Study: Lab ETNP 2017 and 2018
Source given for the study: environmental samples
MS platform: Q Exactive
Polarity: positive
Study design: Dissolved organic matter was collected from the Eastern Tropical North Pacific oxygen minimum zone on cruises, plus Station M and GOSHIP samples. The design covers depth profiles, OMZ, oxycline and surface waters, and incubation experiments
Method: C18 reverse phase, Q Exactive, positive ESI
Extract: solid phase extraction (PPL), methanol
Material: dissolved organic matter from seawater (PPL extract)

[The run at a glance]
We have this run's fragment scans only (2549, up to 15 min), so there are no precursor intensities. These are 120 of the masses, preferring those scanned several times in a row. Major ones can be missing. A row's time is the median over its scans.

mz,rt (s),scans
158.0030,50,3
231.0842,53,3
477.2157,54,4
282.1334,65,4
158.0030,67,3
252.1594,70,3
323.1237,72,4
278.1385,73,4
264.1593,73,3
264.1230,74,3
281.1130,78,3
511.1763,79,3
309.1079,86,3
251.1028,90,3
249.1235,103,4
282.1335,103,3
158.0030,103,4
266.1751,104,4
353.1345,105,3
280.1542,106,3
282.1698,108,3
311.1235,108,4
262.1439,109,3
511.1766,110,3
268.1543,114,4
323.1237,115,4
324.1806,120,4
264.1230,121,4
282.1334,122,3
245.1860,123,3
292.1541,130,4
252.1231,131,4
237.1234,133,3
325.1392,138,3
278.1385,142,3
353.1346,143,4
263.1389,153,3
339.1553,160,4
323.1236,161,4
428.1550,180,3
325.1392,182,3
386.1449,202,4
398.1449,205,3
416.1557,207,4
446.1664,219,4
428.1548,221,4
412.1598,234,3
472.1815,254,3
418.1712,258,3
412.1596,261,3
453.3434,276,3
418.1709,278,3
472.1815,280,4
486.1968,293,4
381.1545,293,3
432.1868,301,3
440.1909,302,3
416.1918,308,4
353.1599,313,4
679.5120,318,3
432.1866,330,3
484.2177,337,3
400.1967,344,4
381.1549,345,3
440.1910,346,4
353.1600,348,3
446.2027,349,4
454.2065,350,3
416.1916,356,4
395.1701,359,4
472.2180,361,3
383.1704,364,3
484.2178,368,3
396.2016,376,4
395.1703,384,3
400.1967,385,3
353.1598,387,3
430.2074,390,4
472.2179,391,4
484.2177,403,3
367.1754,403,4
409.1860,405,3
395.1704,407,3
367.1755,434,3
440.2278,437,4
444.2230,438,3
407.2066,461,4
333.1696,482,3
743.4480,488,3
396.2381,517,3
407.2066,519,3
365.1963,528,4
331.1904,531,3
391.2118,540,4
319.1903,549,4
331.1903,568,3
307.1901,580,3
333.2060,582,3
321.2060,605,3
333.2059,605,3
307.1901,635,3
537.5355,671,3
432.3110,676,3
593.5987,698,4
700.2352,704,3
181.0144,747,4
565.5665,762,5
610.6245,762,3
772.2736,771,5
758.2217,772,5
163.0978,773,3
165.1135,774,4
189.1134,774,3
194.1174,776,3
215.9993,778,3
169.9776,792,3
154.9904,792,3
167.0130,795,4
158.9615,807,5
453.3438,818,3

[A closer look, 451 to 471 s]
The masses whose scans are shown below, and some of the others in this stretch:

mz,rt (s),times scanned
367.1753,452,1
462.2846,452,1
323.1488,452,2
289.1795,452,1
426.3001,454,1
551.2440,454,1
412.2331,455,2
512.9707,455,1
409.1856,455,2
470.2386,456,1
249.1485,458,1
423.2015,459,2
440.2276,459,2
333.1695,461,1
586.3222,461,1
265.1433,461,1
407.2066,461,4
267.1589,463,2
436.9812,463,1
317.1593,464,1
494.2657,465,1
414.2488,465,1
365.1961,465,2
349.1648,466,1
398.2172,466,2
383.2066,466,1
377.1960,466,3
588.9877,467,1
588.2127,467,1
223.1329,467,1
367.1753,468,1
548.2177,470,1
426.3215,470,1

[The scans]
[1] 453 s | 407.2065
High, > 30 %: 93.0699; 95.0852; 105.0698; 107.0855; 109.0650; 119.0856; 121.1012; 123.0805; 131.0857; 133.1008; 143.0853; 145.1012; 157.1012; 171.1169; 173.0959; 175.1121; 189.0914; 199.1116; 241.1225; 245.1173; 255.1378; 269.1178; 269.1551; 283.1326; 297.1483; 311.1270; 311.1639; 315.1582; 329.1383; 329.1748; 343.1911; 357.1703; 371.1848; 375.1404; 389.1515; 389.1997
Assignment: Ion C22H31O7+, likely [M+H]+ of C22H30O7; structure open.
Peak assignments:
- m/z 371.1848 C22H27O5+ loss of 2 H2O
- m/z 357.1703 C21H25O5+
- m/z 343.1911 C21H27O4+ loss of CH2O2 + H2O
- m/z 329.1748 C20H25O4+ loss of C2H6O3
- m/z 329.1383 C19H21O5+
- m/z 315.1582 C19H23O4+ loss of C3H8O3
- m/z 311.1639 C20H23O3+
- m/z 311.1270 C19H19O4+
- m/z 297.1483 C19H21O3+
- m/z 255.1378 C17H19O2+ loss of C5H12O5
- m/z 245.1173 C15H17O3+ loss of C7H14O4
- m/z 241.1225 C16H17O2+ loss of C6H14O5
- m/z 199.1116 C14H15O+
- m/z 189.0914 C12H13O2+
- m/z 175.1121 C12H15O+
- m/z 173.0959 C12H13O+
- m/z 171.1169 C13H15+
- m/z 157.1012 C12H13+
- m/z 145.1012 C11H13+
- m/z 143.0853 C11H11+
- m/z 131.0857 C10H11+
- m/z 123.0805 C8H11O+
- m/z 121.1012 C9H13+
- m/z 119.0856 C9H11+
- m/z 109.0650 C7H9O+
- m/z 107.0855 C8H11+
- m/z 105.0698 C8H9+
- m/z 95.0852 C7H11+
- m/z 93.0699 C7H9+

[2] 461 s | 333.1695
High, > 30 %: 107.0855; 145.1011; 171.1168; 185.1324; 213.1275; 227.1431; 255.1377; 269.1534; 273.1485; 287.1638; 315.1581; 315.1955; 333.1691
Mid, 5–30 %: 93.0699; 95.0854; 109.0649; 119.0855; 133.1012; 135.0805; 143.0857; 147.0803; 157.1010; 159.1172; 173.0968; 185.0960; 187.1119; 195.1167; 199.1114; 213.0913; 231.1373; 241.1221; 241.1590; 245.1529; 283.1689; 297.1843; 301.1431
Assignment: The ion is C19H25O5+.
Peak assignments:
- m/z 333.1691 C19H25O5+ precursor
- m/z 315.1581 C19H23O4+ loss of H2O
- m/z 301.1431 C18H21O4+ loss of CH4O
- m/z 287.1638 C18H23O3+ loss of CH2O2
- m/z 273.1485 C17H21O3+ loss of C2H4O2
- m/z 269.1534 C18H21O2+ loss of CH2O2 + H2O
- m/z 255.1377 C17H19O2+ loss of C2H6O3
- m/z 245.1529 C16H21O2+ loss of C3H4O3
- m/z 241.1590 C17H21O+ loss of C2H4O4
- m/z 241.1221 C16H17O2+ loss of C3H8O3
- m/z 231.1373 C15H19O2+ loss of C4H6O3
- m/z 227.1431 C16H19O+ loss of C3H6O4
- m/z 213.1275 C15H17O+ loss of C4H8O4
- m/z 213.0913 C14H13O2+ loss of C5H12O3
- m/z 199.1114 C14H15O+ loss of C5H10O4
- m/z 195.1167 C15H15+ loss of C4H10O5
- m/z 187.1119 C13H15O+ loss of C6H10O4
- m/z 185.1324 C14H17+ loss of C5H8O5
- m/z 185.0960 C13H13O+ loss of C6H12O4
- m/z 173.0968 C12H13O+ loss of C7H12O4
- m/z 171.1168 C13H15+ loss of C6H10O5
- m/z 159.1172 C12H15+ loss of C7H10O5
- m/z 157.1010 C12H13+ loss of C7H12O5
- m/z 147.0803 C10H11O+ loss of C9H14O4
- m/z 145.1011 C11H13+ loss of C8H12O5
- m/z 143.0857 C11H11+ loss of C8H14O5
- m/z 135.0805 C9H11O+ loss of C10H14O4
- m/z 119.0855 C9H11+
- m/z 109.0649 C7H9O+
- m/z 107.0855 C8H11+
- m/z 95.0854 C7H11+
- m/z 93.0699 C7H9+

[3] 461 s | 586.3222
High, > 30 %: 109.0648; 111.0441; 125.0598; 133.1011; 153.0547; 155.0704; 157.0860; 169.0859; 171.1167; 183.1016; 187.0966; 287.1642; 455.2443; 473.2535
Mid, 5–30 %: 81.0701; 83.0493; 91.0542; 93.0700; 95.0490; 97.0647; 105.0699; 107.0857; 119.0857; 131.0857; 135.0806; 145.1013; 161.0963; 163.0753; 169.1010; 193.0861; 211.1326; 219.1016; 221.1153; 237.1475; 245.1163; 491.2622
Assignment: Ion C29H48NO11+, likely [M+NH4]+ of C29H44O11; structure open.
Peak assignments:
- m/z 491.2622 C27H39O8+
- m/z 473.2535 C27H37O7+
- m/z 455.2443 C27H35O6+
- m/z 287.1642 C18H23O3+
- m/z 245.1163 C15H17O3+
- m/z 219.1016 C13H15O3+
- m/z 211.1326 C12H19O3+
- m/z 193.0861 C11H13O3+
- m/z 187.0966 C9H15O4+
- m/z 183.1016 C10H15O3+
- m/z 171.1167 C13H15+
- m/z 169.1010 C13H13+
- m/z 169.0859 C9H13O3+
- m/z 163.0753 C10H11O2+
- m/z 161.0963 C11H13O+
- m/z 157.0860 C8H13O3+
- m/z 155.0704 C8H11O3+
- m/z 153.0547 C8H9O3+
- m/z 145.1013 C11H13+
- m/z 135.0806 C9H11O+
- m/z 131.0857 C10H11+
- m/z 125.0598 C7H9O2+
- m/z 119.0857 C9H11+
- m/z 111.0441 C6H7O2+
- m/z 109.0648 C7H9O+
- m/z 107.0857 C8H11+
- m/z 105.0699 C8H9+
- m/z 97.0647 C6H9O+
- m/z 95.0490 C6H7O+
- m/z 93.0700 C7H9+
- m/z 91.0542 C7H7+
- m/z 83.0493 C5H7O+
- m/z 81.0701 C6H9+

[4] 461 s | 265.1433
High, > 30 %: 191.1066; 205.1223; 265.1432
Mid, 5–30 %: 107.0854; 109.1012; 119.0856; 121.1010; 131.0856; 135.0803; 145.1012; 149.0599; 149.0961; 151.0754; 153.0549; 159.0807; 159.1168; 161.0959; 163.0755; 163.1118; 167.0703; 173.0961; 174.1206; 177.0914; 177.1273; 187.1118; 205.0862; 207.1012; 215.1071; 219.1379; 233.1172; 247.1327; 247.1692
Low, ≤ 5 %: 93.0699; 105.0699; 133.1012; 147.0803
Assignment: The ion is C15H21O4+.
Peak assignments:
- m/z 265.1432 C15H21O4+ precursor
- m/z 247.1327 C15H19O3+ loss of H2O
- m/z 233.1172 C14H17O3+ loss of CH4O
- m/z 219.1379 C14H19O2+ loss of CH2O2
- m/z 215.1071 C14H15O2+
- m/z 207.1012 C12H15O3+ loss of C3H6O
- m/z 205.1223 C13H17O2+ loss of C2H4O2
- m/z 205.0862 C12H13O3+ loss of C3H8O
- m/z 191.1066 C12H15O2+ loss of C3H6O2
- m/z 187.1118 C13H15O+ loss of C2H6O3
- m/z 177.1273 C12H17O+ loss of C3H4O3
- m/z 177.0914 C11H13O2+ loss of C4H8O2
- m/z 173.0961 C12H13O+ loss of C3H8O3
- m/z 167.0703 C9H11O3+ loss of C6H10O
- m/z 163.1118 C11H15O+ loss of C4H6O3
- m/z 163.0755 C10H11O2+ loss of C5H10O2
- m/z 161.0959 C11H13O+ loss of C4H8O3
- m/z 159.1168 C12H15+ loss of C3H6O4
- m/z 159.0807 C11H11O+ loss of C4H10O3
- m/z 153.0549 C8H9O3+ loss of C7H12O
- m/z 151.0754 C9H11O2+ loss of C6H10O2
- m/z 149.0961 C10H13O+ loss of C5H8O3
- m/z 149.0599 C9H9O2+ loss of C6H12O2
- m/z 147.0803 C10H11O+ loss of C5H10O3
- m/z 145.1012 C11H13+ loss of C4H8O4
- m/z 135.0803 C9H11O+ loss of C6H10O3
- m/z 131.0856 C10H11+ loss of C5H10O4
- m/z 121.1010 C9H13+ loss of C6H8O4
- m/z 119.0856 C9H11+ loss of C6H10O4
- m/z 109.1012 C8H13+ loss of C7H8O4
- m/z 107.0854 C8H11+ loss of C7H10O4
- m/z 105.0699 C8H9+ loss of C7H12O4
- m/z 93.0699 C7H9+ loss of C8H12O4

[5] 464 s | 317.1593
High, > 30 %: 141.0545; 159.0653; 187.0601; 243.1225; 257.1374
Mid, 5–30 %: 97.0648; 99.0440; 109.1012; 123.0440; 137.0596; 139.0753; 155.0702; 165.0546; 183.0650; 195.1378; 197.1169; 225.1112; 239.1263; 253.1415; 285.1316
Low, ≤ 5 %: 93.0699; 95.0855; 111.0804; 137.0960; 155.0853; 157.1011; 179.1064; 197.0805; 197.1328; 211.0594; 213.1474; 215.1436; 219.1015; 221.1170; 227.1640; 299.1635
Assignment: Ion C15H25O7+, likely [M+H]+ of C15H24O7; structure open.
Peak assignments:
- m/z 257.1374 C13H21O5+ loss of C2H4O2
- m/z 243.1225 C12H19O5+ loss of C3H6O2
- m/z 227.1640 C13H23O3+ loss of C2H2O4
- m/z 225.1112 C12H17O4+ loss of C3H8O3
- m/z 197.1169 C11H17O3+ loss of C4H8O4
- m/z 197.0805 C10H13O4+ loss of C5H12O3
- m/z 195.1378 C12H19O2+ loss of C3H6O5
- m/z 187.0601 C8H11O5+ loss of C7H14O2
- m/z 183.0650 C9H11O4+ loss of C6H14O3
- m/z 179.1064 C11H15O2+ loss of C4H10O5
- m/z 165.0546 C9H9O3+
- m/z 159.0653 C7H11O4+ loss of C8H14O3
- m/z 155.0702 C8H11O3+ loss of C7H14O4
- m/z 141.0545 C7H9O3+ loss of C8H16O4
- m/z 139.0753 C8H11O2+ loss of C7H14O5
- m/z 137.0960 C9H13O+ loss of C6H12O6
- m/z 137.0596 C8H9O2+ loss of C7H16O5
- m/z 123.0440 C7H7O2+ loss of C8H18O5
- m/z 109.1012 C8H13+
- m/z 99.0440 C5H7O2+
- m/z 97.0648 C6H9O+

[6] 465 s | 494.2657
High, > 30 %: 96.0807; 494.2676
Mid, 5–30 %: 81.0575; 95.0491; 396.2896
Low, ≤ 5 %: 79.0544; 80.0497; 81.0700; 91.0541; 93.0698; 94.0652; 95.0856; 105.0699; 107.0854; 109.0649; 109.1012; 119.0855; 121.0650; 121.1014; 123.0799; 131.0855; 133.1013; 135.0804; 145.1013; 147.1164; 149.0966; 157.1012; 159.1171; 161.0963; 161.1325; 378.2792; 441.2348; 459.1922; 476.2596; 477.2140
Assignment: Neutral losses: H3PO4 to 396.2896. Fragments with one fitting formula: 96.0807 C6H10N+, 95.0491 C6H7O+. No confident formula. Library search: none.

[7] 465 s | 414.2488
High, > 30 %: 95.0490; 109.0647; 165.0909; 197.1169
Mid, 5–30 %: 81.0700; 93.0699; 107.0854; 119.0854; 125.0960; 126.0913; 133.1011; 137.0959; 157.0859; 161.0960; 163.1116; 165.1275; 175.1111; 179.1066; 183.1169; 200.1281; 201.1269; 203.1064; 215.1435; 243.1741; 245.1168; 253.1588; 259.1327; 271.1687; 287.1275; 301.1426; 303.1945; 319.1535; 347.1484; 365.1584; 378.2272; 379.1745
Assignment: Ion C21H36NO7+, likely [M+H]+ of C21H35NO7; structure open.
Peak assignments:
- m/z 378.2272 C21H32NO5+ loss of 2 H2O
- m/z 319.1535 C18H23O5+
- m/z 303.1945 C19H27O3+
- m/z 301.1426 C18H21O4+
- m/z 271.1687 C18H23O2+
- m/z 253.1588 C18H21O+
- m/z 215.1435 C15H19O+
- m/z 203.1064 C13H15O2+
- m/z 201.1269 C14H17O+
- m/z 200.1281 C10H18NO3+
- m/z 197.1169 C11H17O3+
- m/z 183.1169 C14H15+
- m/z 179.1066 C11H15O2+
- m/z 175.1111 C12H15O+
- m/z 165.1275 C11H17O+
- m/z 165.0909 C10H13O2+
- m/z 163.1116 C11H15O+
- m/z 161.0960 C11H13O+
- m/z 157.0859 C8H13O3+
- m/z 137.0959 C9H13O+
- m/z 126.0913 C7H12NO+
- m/z 125.0960 C8H13O+
- m/z 119.0854 C9H11+
- m/z 109.0647 C7H9O+
- m/z 107.0854 C8H11+
- m/z 95.0490 C6H7O+
- m/z 93.0699 C7H9+
- m/z 81.0700 C6H9+

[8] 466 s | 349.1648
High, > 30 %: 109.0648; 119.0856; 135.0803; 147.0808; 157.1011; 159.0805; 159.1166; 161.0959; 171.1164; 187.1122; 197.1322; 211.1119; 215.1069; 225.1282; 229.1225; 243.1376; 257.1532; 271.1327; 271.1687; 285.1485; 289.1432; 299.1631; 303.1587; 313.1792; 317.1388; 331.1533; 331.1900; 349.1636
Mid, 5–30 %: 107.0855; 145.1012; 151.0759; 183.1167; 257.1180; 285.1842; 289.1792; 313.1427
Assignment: The ion is C19H25O6+.
Peak assignments:
- m/z 349.1636 C19H25O6+ precursor
- m/z 331.1533 C19H23O5+ loss of H2O
- m/z 317.1388 C18H21O5+ loss of CH4O
- m/z 313.1427 C19H21O4+ loss of 2 H2O
- m/z 303.1587 C18H23O4+ loss of CH2O2
- m/z 289.1432 C17H21O4+ loss of C2H4O2
- m/z 285.1485 C18H21O3+ loss of CH2O2 + H2O
- m/z 271.1687 C18H23O2+ loss of CH2O4
- m/z 271.1327 C17H19O3+ loss of C2H6O3
- m/z 257.1532 C17H21O2+ loss of C2H4O4
- m/z 257.1180 C16H17O3+ loss of C3H8O3
- m/z 243.1376 C16H19O2+ loss of C3H6O4
- m/z 229.1225 C15H17O2+ loss of C4H8O4
- m/z 225.1282 C16H17O+ loss of C3H8O5
- m/z 215.1069 C14H15O2+ loss of C5H10O4
- m/z 211.1119 C15H15O+ loss of C4H10O5
- m/z 197.1322 C15H17+ loss of C4H8O6
- m/z 187.1122 C13H15O+ loss of C6H10O5
- m/z 183.1167 C14H15+ loss of C5H10O6
- m/z 171.1164 C13H15+ loss of C6H10O6
- m/z 161.0959 C11H13O+ loss of C8H12O5
- m/z 159.1166 C12H15+ loss of C7H10O6
- m/z 159.0805 C11H11O+ loss of C8H14O5
- m/z 157.1011 C12H13+ loss of C7H12O6
- m/z 151.0759 C9H11O2+ loss of C10H14O4
- m/z 147.0808 C10H11O+
- m/z 145.1012 C11H13+
- m/z 135.0803 C9H11O+
- m/z 119.0856 C9H11+
- m/z 109.0648 C7H9O+
- m/z 107.0855 C8H11+

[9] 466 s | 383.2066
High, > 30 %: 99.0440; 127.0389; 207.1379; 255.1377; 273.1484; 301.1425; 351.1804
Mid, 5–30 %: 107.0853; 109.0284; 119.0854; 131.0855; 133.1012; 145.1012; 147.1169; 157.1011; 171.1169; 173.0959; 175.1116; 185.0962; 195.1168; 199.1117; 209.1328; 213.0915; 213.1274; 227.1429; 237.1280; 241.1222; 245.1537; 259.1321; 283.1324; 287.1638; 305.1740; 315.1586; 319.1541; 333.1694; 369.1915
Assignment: Ion C20H31O7+, likely [M+H]+ of C20H30O7; structure open.
Peak assignments:
- m/z 369.1915 C19H29O7+ loss of CH2
- m/z 351.1804 C19H27O6+ loss of CH4O
- m/z 333.1694 C19H25O5+
- m/z 319.1541 C18H23O5+
- m/z 315.1586 C19H23O4+
- m/z 305.1740 C18H25O4+ loss of C2H6O3
- m/z 301.1425 C18H21O4+
- m/z 287.1638 C18H23O3+
- m/z 283.1324 C18H19O3+
- m/z 273.1484 C17H21O3+
- m/z 255.1377 C17H19O2+
- m/z 245.1537 C16H21O2+ loss of C4H10O5
- m/z 237.1280 C17H17O+
- m/z 209.1328 C16H17+
- m/z 207.1379 C13H19O2+ loss of C7H12O5
- m/z 199.1117 C14H15O+
- m/z 195.1168 C15H15+
- m/z 185.0962 C13H13O+
- m/z 175.1116 C12H15O+
- m/z 173.0959 C12H13O+
- m/z 171.1169 C13H15+
- m/z 157.1011 C12H13+
- m/z 147.1169 C11H15+
- m/z 145.1012 C11H13+
- m/z 131.0855 C10H11+
- m/z 127.0389 C6H7O3+
- m/z 119.0854 C9H11+
- m/z 109.0284 C6H5O2+
- m/z 107.0853 C8H11+
- m/z 99.0440 C5H7O2+

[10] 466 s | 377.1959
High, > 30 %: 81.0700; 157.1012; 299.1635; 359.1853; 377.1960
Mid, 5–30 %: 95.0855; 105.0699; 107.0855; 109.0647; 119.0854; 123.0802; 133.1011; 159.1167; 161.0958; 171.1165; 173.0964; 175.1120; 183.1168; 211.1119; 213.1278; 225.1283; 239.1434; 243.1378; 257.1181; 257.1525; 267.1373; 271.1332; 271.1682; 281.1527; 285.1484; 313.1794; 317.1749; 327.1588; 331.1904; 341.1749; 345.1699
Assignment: Ion C21H29O6+, likely [M+H]+ of C21H28O6; structure open.
Peak assignments:
- m/z 377.1960 C21H29O6+ precursor
- m/z 359.1853 C21H27O5+ loss of H2O
- m/z 345.1699 C20H25O5+ loss of CH4O
- m/z 341.1749 C21H25O4+ loss of 2 H2O
- m/z 331.1904 C20H27O4+ loss of CH2O2
- m/z 327.1588 C20H23O4+
- m/z 317.1749 C19H25O4+ loss of C2H4O2
- m/z 313.1794 C20H25O3+ loss of CH2O2 + H2O
- m/z 299.1635 C19H23O3+ loss of C2H6O3
- m/z 285.1484 C18H21O3+ loss of C3H8O3
- m/z 281.1527 C19H21O2+
- m/z 271.1682 C18H23O2+ loss of C3H6O4
- m/z 271.1332 C17H19O3+ loss of C4H10O3
- m/z 267.1373 C18H19O2+
- m/z 257.1525 C17H21O2+ loss of C4H8O4
- m/z 257.1181 C16H17O3+ loss of C5H12O3
- m/z 243.1378 C16H19O2+ loss of C5H10O4
- m/z 239.1434 C17H19O+ loss of C4H10O5
- m/z 225.1283 C16H17O+ loss of C5H12O5
- m/z 213.1278 C15H17O+ loss of C6H12O5
- m/z 211.1119 C15H15O+ loss of C6H14O5
- m/z 183.1168 C14H15+ loss of C7H14O6
- m/z 175.1120 C12H15O+
- m/z 173.0964 C12H13O+
- m/z 171.1165 C13H15+
- m/z 161.0958 C11H13O+
- m/z 159.1167 C12H15+
- m/z 157.1012 C12H13+
- m/z 123.0802 C8H11O+
- m/z 119.0854 C9H11+
- m/z 109.0647 C7H9O+
- m/z 107.0855 C8H11+
- m/z 105.0699 C8H9+
- m/z 95.0855 C7H11+
- m/z 81.0700 C6H9+

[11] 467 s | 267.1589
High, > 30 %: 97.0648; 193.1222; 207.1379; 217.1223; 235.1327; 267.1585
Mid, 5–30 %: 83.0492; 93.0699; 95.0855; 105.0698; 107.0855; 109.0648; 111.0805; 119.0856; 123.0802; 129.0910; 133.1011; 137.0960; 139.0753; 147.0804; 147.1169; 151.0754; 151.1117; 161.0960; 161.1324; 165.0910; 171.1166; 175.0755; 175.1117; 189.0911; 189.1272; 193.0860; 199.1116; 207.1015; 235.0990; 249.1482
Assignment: The ion is C15H23O4+.
Peak assignments:
- m/z 267.1585 C15H23O4+ precursor
- m/z 249.1482 C15H21O3+ loss of H2O
- m/z 235.1327 C14H19O3+ loss of CH4O
- m/z 217.1223 C14H17O2+
- m/z 207.1379 C13H19O2+ loss of C2H4O2
- m/z 207.1015 C12H15O3+ loss of C3H8O
- m/z 199.1116 C14H15O+
- m/z 193.1222 C12H17O2+ loss of C3H6O2
- m/z 193.0860 C11H13O3+ loss of C4H10O
- m/z 189.1272 C13H17O+ loss of C2H6O3
- m/z 189.0911 C12H13O2+
- m/z 175.1117 C12H15O+ loss of C3H8O3
- m/z 171.1166 C13H15+
- m/z 165.0910 C10H13O2+ loss of C5H10O2
- m/z 161.1324 C12H17+ loss of C3H6O4
- m/z 161.0960 C11H13O+ loss of C4H10O3
- m/z 151.1117 C10H15O+ loss of C5H8O3
- m/z 151.0754 C9H11O2+ loss of C6H12O2
- m/z 147.1169 C11H15+ loss of C4H8O4
- m/z 147.0804 C10H11O+ loss of C5H12O3
- m/z 139.0753 C8H11O2+ loss of C7H12O2
- m/z 137.0960 C9H13O+ loss of C6H10O3
- m/z 129.0910 C7H13O2+ loss of C8H10O2
- m/z 123.0802 C8H11O+ loss of C7H12O3
- m/z 119.0856 C9H11+ loss of C6H12O4
- m/z 111.0805 C7H11O+ loss of C8H12O3
- m/z 109.0648 C7H9O+ loss of C8H14O3
- m/z 107.0855 C8H11+ loss of C7H12O4
- m/z 105.0698 C8H9+ loss of C7H14O4
- m/z 97.0648 C6H9O+ loss of C9H14O3
- m/z 95.0855 C7H11+ loss of C8H12O4
- m/z 93.0699 C7H9+ loss of C8H14O4
- m/z 83.0492 C5H7O+ loss of C10H16O3

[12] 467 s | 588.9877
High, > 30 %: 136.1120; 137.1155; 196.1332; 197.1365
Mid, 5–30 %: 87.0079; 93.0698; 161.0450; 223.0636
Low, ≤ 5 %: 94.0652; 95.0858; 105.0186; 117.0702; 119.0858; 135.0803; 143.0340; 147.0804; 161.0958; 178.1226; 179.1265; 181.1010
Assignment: Fragments with one fitting formula: 136.1120 C9H14N+, 93.0698 C7H9+, 87.0079 C3H3O3+. No confident formula. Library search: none.

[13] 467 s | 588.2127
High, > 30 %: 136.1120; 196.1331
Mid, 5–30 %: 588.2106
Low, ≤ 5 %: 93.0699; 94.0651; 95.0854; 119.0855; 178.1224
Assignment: Precursor ion composition C22H38NO17+; no structure assigned.
Peak assignments:
- m/z 588.2106 C22H38NO17+ precursor
- m/z 196.1331 C11H18NO2+
- m/z 178.1224 C11H16NO+
- m/z 136.1120 C9H14N+
- m/z 93.0699 C7H9+

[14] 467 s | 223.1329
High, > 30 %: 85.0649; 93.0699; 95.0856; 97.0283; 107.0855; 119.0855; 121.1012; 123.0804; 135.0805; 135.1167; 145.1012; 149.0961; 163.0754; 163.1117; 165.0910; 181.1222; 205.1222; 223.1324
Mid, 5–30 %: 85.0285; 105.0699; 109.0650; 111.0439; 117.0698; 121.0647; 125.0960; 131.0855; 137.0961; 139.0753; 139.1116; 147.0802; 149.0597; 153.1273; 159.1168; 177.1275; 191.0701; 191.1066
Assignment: The ion is C13H19O3+.
Peak assignments:
- m/z 223.1324 C13H19O3+ precursor
- m/z 205.1222 C13H17O2+ loss of H2O
- m/z 191.1066 C12H15O2+ loss of CH4O
- m/z 181.1222 C11H17O2+ loss of C2H2O
- m/z 177.1275 C12H17O+ loss of CH2O2
- m/z 165.0910 C10H13O2+ loss of C3H6O
- m/z 163.1117 C11H15O+ loss of C2H4O2
- m/z 163.0754 C10H11O2+ loss of C3H8O
- m/z 159.1168 C12H15+ loss of CH2O2 + H2O
- m/z 153.1273 C10H17O+ loss of C3H2O2
- m/z 149.0961 C10H13O+ loss of C3H6O2
- m/z 149.0597 C9H9O2+ loss of C4H10O
- m/z 147.0802 C10H11O+ loss of C3H8O2
- m/z 145.1012 C11H13+ loss of C2H6O3
- m/z 139.1116 C9H15O+ loss of C4H4O2
- m/z 139.0753 C8H11O2+ loss of C5H8O
- m/z 137.0961 C9H13O+ loss of C4H6O2
- m/z 135.1167 C10H15+ loss of C3H4O3
- m/z 135.0805 C9H11O+ loss of C4H8O2
- m/z 131.0855 C10H11+ loss of C3H8O3
- m/z 125.0960 C8H13O+ loss of C5H6O2
- m/z 123.0804 C8H11O+ loss of C5H8O2
- m/z 121.1012 C9H13+ loss of C4H6O3
- m/z 121.0647 C8H9O+ loss of C5H10O2
- m/z 119.0855 C9H11+ loss of C4H8O3
- m/z 117.0698 C9H9+ loss of C4H10O3
- m/z 111.0439 C6H7O2+ loss of C7H12O
- m/z 109.0650 C7H9O+ loss of C6H10O2
- m/z 107.0855 C8H11+ loss of C5H8O3
- m/z 105.0699 C8H9+ loss of C5H10O3
- m/z 97.0283 C5H5O2+ loss of C8H14O
- m/z 95.0856 C7H11+ loss of C6H8O3
- m/z 93.0699 C7H9+ loss of C6H10O3
- m/z 85.0649 C5H9O+ loss of C8H10O2
- m/z 85.0285 C4H5O2+ loss of C9H14O

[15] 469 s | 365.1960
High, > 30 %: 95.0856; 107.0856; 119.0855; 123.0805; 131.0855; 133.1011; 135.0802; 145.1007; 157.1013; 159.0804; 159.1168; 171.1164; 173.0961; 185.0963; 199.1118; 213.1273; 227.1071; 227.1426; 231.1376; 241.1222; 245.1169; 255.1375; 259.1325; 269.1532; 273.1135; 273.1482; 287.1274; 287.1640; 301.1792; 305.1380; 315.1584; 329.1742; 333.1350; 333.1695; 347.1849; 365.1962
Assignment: Ion C20H29O6+, likely [M+H]+ of C20H28O6; structure open.
Peak assignments:
- m/z 365.1962 C20H29O6+ precursor
- m/z 347.1849 C20H27O5+ loss of H2O
- m/z 333.1695 C19H25O5+ loss of CH4O
- m/z 329.1742 C20H25O4+ loss of 2 H2O
- m/z 315.1584 C19H23O4+
- m/z 305.1380 C17H21O5+ loss of C3H8O
- m/z 301.1792 C19H25O3+ loss of CH2O2 + H2O
- m/z 287.1640 C18H23O3+ loss of C2H6O3
- m/z 287.1274 C17H19O4+
- m/z 273.1482 C17H21O3+ loss of C3H8O3
- m/z 269.1532 C18H21O2+
- m/z 259.1325 C16H19O3+ loss of C4H10O3
- m/z 255.1375 C17H19O2+
- m/z 245.1169 C15H17O3+ loss of C5H12O3
- m/z 231.1376 C15H19O2+ loss of C5H10O4
- m/z 227.1426 C16H19O+ loss of C4H10O5
- m/z 213.1273 C15H17O+ loss of C5H12O5
- m/z 199.1118 C14H15O+ loss of C6H14O5
- m/z 185.0963 C13H13O+ loss of C7H16O5
- m/z 173.0961 C12H13O+ loss of C8H16O5
- m/z 171.1164 C13H15+ loss of C7H14O6
- m/z 159.1168 C12H15+
- m/z 159.0804 C11H11O+
- m/z 157.1013 C12H13+
- m/z 145.1007 C11H13+
- m/z 135.0802 C9H11O+
- m/z 131.0855 C10H11+
- m/z 123.0805 C8H11O+
- m/z 119.0855 C9H11+
- m/z 107.0856 C8H11+
- m/z 95.0856 C7H11+

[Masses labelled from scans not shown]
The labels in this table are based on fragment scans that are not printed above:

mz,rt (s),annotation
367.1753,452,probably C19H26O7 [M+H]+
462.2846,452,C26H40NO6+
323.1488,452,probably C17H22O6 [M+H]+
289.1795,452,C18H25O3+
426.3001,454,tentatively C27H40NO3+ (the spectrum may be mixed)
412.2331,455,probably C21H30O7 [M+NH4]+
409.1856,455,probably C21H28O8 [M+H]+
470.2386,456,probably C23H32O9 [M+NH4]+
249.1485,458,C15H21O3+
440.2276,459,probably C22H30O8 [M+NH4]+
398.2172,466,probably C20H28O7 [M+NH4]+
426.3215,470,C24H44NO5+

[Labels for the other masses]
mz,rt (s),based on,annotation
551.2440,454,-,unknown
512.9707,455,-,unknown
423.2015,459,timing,probably [M+H]+ of the molecule that gives 440.2276 (C22H30O8)
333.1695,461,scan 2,C19H25O5+
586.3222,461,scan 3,probably C29H44O11 [M+NH4]+
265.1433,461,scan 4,C15H21O4+
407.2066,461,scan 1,probably C22H30O7 [M+H]+
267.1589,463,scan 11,C15H23O4+
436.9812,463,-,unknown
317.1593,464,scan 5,probably C15H24O7 [M+H]+
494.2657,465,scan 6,unknown
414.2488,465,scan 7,probably C21H35NO7 [M+H]+
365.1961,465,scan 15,probably C20H28O6 [M+H]+
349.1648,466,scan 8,C19H25O6+
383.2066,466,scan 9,probably C20H30O7 [M+H]+
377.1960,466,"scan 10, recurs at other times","probably C21H28O6 [M+H]+ (perhaps background, or a peak's tail)"
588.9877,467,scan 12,unknown
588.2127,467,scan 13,C22H38NO17+
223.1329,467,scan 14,C13H19O3+
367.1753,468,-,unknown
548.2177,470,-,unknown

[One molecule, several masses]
- At 459 s, 2 masses probably come from one molecule, C22H30O8: 440.2276 [M+NH4]+ and 423.2015 [M+H]+.